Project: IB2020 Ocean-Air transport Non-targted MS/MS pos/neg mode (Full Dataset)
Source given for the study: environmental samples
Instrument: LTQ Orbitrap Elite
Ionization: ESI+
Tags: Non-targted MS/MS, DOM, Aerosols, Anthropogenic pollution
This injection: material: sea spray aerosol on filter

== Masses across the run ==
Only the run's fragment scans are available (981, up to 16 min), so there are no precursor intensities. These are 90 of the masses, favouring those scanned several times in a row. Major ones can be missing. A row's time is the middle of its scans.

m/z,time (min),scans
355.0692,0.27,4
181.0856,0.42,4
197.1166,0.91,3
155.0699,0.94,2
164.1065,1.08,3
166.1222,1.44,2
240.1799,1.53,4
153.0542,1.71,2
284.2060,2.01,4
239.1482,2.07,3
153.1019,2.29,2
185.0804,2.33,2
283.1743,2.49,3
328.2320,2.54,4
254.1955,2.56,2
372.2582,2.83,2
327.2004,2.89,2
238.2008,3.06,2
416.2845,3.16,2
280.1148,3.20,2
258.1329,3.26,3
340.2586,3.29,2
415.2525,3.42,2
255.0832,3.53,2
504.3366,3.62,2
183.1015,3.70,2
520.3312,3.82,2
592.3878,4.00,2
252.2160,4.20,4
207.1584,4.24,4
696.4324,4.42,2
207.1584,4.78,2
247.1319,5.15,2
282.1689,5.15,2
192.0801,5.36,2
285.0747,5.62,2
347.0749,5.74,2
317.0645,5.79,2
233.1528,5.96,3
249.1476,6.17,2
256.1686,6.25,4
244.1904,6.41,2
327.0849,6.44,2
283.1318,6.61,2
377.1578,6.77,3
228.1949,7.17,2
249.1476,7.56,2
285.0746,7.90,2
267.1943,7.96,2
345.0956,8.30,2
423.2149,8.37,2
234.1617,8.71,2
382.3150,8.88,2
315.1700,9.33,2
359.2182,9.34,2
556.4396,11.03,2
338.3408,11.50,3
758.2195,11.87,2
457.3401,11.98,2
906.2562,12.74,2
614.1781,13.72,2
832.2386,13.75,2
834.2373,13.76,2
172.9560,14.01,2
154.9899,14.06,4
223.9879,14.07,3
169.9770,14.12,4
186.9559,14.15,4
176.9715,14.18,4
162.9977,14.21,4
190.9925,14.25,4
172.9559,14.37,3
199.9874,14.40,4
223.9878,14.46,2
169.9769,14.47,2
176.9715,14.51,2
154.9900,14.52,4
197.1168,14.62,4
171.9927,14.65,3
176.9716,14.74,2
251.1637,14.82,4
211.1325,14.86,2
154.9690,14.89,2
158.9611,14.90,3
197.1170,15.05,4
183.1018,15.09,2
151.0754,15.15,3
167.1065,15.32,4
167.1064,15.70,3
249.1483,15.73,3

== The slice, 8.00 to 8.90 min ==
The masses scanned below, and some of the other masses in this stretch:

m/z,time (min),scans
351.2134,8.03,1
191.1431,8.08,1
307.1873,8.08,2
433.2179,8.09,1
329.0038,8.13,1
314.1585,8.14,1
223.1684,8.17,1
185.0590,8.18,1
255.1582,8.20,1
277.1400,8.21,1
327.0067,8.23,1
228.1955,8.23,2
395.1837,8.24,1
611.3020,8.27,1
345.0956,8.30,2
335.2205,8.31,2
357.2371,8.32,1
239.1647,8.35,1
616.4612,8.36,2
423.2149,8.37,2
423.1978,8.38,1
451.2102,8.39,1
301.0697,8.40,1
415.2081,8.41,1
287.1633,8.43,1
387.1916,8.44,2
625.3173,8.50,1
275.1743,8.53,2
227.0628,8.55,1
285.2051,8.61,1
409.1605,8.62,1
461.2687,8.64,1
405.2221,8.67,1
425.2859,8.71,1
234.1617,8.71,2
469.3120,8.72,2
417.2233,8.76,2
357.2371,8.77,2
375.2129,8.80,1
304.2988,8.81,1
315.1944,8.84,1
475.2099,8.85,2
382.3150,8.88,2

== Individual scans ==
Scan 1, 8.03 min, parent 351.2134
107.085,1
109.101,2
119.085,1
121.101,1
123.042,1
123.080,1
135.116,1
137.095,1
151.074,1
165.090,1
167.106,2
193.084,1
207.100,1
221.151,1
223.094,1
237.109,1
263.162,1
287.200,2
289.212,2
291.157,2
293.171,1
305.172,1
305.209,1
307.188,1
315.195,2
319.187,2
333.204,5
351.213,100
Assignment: Precursor loses H2O to 333.204, CH4O to 319.187, C2H6O to 305.172. Small ions: 137.095 C9H13O+, 135.116 C10H15+, 123.080 C8H11O+, 121.101 C9H13+, 119.085 C9H11+, 109.101 C8H13+, 107.085 C8H11+.

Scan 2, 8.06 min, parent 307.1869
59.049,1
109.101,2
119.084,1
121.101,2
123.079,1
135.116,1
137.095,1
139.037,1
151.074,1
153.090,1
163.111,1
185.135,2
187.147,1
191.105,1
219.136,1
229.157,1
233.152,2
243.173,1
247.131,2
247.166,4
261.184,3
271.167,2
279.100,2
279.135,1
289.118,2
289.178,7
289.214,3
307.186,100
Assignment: Ion formula C16H28NaO4+; adduct and structure open. A better scan would help confirm this.

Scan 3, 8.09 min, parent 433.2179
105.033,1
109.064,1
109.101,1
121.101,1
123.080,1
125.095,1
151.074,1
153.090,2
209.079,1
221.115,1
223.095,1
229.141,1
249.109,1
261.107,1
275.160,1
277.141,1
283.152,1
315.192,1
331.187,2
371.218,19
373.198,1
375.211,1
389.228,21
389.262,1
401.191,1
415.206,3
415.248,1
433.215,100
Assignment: Precursor loses CO2 to 389.228. Formula candidates: C22H34NaO7+ 0.67. The first would be C22H34O7 as [M+Na]+. Under C22H34NaO7+: peaks explained: 389.228 C21H34NaO5+, 373.198 C20H30NaO5+, 371.218 C21H32NaO4+, 331.187 C18H28NaO4+, 275.160 C15H24NaO3+, 249.109 C12H18NaO4+, 153.090 C9H13O2+, 109.101 C8H13+.

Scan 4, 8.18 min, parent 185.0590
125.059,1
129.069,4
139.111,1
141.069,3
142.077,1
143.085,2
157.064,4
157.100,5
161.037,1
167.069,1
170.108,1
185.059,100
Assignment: Ion formula C12H9O2+; adduct and structure open.

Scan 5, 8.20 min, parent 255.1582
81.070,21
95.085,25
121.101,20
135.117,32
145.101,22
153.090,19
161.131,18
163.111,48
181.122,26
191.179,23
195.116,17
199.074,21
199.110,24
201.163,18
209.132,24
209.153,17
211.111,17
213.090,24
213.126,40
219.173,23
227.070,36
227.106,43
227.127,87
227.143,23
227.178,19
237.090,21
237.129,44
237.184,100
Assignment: Ion formula C14H23O4+; adduct and structure open. A better scan would help confirm this.

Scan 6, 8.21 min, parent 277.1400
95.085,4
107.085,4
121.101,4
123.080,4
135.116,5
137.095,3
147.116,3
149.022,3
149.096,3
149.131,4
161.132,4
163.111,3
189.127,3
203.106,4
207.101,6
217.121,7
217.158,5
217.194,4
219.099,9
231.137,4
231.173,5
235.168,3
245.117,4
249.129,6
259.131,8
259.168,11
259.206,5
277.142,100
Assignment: Best ion formula, uncertain: C14H22NaO4+. The call may need more than this one scan.
Peaks:
m/z 95.085 C7H11+ (C7H11NaO4 lost)
m/z 107.085 C8H11+ (C6H11NaO4 lost)
m/z 121.101 C9H13+ (C5H9NaO4 lost)
m/z 123.080 C8H11O+ (C6H11NaO3 lost)
m/z 135.116 C10H15+ (C4H7NaO4 lost)
m/z 137.095 C9H13O+ (C5H9NaO3 lost)
m/z 147.116 C11H15+ (C3H7NaO4 lost)
m/z 149.096 C10H13O+ (C4H9NaO3 lost)
m/z 149.131 C11H17+ (C3H5NaO4 lost)
m/z 161.132 C12H17+ (C2H5NaO4 lost)
m/z 163.111 C11H15O+ (C3H7NaO3 lost)
m/z 189.127 C13H17O+
m/z 203.106 C13H15O2+
m/z 207.101 C12H15O3+
m/z 217.121 C14H17O2+
m/z 219.099 C11H16NaO3+ (C3H6O lost)
m/z 277.142 precursor

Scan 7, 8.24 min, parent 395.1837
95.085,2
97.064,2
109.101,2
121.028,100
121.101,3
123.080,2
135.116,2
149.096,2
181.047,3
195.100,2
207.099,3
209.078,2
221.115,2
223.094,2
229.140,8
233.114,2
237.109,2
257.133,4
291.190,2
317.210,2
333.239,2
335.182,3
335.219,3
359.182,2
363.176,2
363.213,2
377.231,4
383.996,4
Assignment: Best ion formula, uncertain: C24H27O5+.
Structure candidates for C24H26O5 [M+H]+, most likely first:
(2-oxochromen-7-yl) 4-octoxybenzoate, CCCCCCCCOc1ccc(C(=O)Oc2ccc3ccc(=O)oc3c2)cc1: 0.19
(2-oxochromen-6-yl) 4-octoxybenzoate, CCCCCCCCOc1ccc(C(=O)Oc2ccc3oc(=O)ccc3c2)cc1: 0.05
other: 0.76
Peaks:
m/z 121.028 C7H5O2+

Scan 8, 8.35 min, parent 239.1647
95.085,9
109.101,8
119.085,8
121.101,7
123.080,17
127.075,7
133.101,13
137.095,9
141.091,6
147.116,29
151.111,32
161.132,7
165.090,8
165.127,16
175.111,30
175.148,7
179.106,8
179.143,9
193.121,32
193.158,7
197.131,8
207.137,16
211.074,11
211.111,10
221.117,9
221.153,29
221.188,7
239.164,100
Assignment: Precursor loses C2H4O2 to 179.143, CH2O2 + H2O to 175.148. Small ions: 165.127 C11H17O+, 161.132 C12H17+, 151.111 C10H15O+, 147.116 C11H15+, 141.091 C8H13O2+, 133.101 C10H13+, 127.075 C7H11O2+, 123.080 C8H11O+, 121.101 C9H13+, 119.085 C9H11+, 109.101 C8H13+, 95.085 C7H11+.

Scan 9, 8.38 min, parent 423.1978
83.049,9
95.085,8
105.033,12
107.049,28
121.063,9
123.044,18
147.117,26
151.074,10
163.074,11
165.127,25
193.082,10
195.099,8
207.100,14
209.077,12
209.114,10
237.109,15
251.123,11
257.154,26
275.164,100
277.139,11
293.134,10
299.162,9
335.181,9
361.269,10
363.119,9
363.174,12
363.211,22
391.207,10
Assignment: Small ions: 165.127 C11H17O+, 147.117 C11H15+, 123.044 C7H7O2+, 107.049 C7H7O+, 95.085 C7H11+, 83.049 C5H7O+.

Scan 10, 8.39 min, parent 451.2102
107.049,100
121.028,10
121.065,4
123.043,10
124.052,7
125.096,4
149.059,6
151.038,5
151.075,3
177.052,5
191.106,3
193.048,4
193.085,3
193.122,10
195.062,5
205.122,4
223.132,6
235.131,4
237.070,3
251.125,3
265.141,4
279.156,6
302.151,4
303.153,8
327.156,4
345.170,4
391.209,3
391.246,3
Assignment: Small ions: 123.043 C7H7O2+, 107.049 C7H7O+.

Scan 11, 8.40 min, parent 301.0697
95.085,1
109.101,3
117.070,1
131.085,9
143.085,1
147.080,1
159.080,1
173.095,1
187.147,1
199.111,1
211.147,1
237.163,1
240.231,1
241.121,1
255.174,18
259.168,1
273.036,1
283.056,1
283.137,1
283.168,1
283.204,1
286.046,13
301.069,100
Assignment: Best ion formula, uncertain: C16H13O6+.

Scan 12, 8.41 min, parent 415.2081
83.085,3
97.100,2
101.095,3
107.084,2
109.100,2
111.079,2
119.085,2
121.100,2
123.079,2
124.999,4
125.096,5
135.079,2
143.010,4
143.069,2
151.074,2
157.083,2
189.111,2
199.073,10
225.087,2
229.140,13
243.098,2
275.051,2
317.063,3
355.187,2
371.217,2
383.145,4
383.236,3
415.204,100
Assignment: Precursor loses C2H4O2 to 355.187. Small ions: 125.096 C8H13O+, 119.085 C9H11+, 83.085 C6H11+. Formula candidates: C22H32NaO6+ 0.09.

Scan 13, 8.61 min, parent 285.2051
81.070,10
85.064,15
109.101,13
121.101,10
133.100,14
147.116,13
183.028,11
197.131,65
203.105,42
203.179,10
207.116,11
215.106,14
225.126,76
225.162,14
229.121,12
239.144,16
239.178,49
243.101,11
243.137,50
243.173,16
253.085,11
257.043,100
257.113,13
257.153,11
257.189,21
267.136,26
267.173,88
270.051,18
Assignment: Ion formula C16H29O4+; adduct and structure open. This ion alone may not settle the call.

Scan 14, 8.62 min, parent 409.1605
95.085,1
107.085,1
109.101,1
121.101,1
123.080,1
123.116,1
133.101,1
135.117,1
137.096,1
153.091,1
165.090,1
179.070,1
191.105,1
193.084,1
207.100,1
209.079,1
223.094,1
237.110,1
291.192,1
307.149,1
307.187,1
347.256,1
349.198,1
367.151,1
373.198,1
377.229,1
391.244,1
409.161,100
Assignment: Best ion formula, uncertain: C22H26NaO6+.
Structure candidates for C22H26O6 [M+Na]+, most likely first:
1,4-bis(3,4-dimethoxyphenyl)-2,3-dimethylbutane-1,4-dione, COc1ccc(C(=O)C(C)C(C)C(=O)c2ccc(OC)c(OC)c2)cc1OC: 0.14
other: 0.86
Peaks:
m/z 95.085 C7H11+
m/z 107.085 C8H11+
m/z 109.101 C8H13+
m/z 121.101 C9H13+
m/z 123.080 C8H11O+
m/z 123.116 C9H15+
m/z 133.101 C10H13+
m/z 135.117 C10H15+
m/z 137.096 C9H13O+
m/z 153.091 C9H13O2+
m/z 165.090 C10H13O2+
m/z 179.070 C10H11O3+
m/z 191.105 C12H15O2+
m/z 207.100 C12H15O3+
m/z 223.094 C10H16NaO4+ (C12H10O2 lost)
m/z 237.110 C11H18NaO4+ (C11H8O2 lost)
m/z 367.151 C20H24NaO5+ (C2H2O lost)
m/z 409.161 precursor

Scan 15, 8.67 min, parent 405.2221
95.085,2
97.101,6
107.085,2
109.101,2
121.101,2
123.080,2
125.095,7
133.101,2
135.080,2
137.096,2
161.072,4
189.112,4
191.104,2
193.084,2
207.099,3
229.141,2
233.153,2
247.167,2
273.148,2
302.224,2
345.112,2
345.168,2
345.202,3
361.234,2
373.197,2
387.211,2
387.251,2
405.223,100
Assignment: Best ion formula, uncertain: C21H34NaO6+. A better scan would help confirm this.
Peaks:
m/z 95.085 C7H11+
m/z 97.101 C7H13+
m/z 107.085 C8H11+
m/z 109.101 C8H13+
m/z 121.101 C9H13+
m/z 123.080 C8H11O+
m/z 125.095 C8H13O+
m/z 133.101 C10H13+
m/z 135.080 C9H11O+
m/z 137.096 C9H13O+
m/z 189.112 C9H17O4+
m/z 191.104 C10H16NaO2+
m/z 207.099 C10H16NaO3+ (C11H18O3 lost)
m/z 229.141 C10H22NaO4+ (C11H12O2 lost)
m/z 233.153 C15H21O2+ (C6H13NaO4 lost)
m/z 247.167 C14H24NaO2+ (C7H10O4 lost)
m/z 345.202 C19H30NaO4+ (C2H4O2 lost)
m/z 361.234 C20H34NaO4+ (CO2 lost)
m/z 373.197 C20H30NaO5+ (CH4O lost)
m/z 405.223 precursor

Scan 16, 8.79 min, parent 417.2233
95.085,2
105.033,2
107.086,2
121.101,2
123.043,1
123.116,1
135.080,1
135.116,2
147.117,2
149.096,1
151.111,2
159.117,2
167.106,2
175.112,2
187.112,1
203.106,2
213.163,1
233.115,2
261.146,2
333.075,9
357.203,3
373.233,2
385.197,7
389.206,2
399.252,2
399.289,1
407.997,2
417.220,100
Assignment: Precursor loses CH4O to 385.197, CO2 to 373.233, C2H4O2 to 357.203. Small ions: 151.111 C10H15O+, 149.096 C10H13O+, 147.117 C11H15+, 135.080 C9H11O+, 123.116 C9H15+, 121.101 C9H13+, 107.086 C8H11+, 95.085 C7H11+.

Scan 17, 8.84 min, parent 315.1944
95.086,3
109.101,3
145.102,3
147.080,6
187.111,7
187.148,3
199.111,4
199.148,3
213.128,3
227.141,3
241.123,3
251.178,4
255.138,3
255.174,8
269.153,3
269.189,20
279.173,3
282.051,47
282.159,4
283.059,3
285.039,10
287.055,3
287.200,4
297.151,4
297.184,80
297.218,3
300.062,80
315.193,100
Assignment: Ion formula C20H27O3+; adduct and structure open.

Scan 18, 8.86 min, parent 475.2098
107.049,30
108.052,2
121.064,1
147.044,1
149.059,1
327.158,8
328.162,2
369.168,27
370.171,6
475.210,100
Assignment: Small ions: 107.049 C7H7O+. Formula candidates: C21H35N2O8S+ 0.08.

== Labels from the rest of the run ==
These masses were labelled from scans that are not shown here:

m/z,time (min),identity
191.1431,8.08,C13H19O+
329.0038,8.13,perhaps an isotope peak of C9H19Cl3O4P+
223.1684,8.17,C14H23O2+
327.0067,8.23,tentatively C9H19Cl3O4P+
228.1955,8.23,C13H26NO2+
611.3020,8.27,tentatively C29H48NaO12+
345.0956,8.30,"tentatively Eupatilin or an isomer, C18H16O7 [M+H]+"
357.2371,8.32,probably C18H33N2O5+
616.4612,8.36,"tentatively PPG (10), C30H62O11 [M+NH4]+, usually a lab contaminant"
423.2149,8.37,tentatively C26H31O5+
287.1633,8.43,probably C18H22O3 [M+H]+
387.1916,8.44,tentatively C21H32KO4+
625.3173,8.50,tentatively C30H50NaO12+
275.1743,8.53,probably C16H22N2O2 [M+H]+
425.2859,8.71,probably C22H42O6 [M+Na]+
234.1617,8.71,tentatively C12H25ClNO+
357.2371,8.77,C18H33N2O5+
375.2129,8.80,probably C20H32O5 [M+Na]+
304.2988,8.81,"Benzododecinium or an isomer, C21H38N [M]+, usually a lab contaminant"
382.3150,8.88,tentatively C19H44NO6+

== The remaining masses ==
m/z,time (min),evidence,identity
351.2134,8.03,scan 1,unlabelled
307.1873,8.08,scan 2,probably C16H28NaO4+
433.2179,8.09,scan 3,unlabelled
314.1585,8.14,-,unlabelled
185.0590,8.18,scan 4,probably C12H9O2+
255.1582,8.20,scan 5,probably C14H23O4+
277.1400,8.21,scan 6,tentatively C14H22NaO4+
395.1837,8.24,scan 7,tentatively C24H27O5+
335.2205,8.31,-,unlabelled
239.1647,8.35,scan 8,unlabelled
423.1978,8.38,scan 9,unlabelled
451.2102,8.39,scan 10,unlabelled
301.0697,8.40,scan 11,tentatively C16H13O6+
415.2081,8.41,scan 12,unlabelled
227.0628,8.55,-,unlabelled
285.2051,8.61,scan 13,probably C16H29O4+
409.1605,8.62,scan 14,tentatively C22H26NaO6+
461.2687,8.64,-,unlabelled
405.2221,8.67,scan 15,tentatively C21H34NaO6+
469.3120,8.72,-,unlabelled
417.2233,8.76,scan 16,unlabelled
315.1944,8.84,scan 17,probably C20H27O3+
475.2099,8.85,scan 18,unlabelled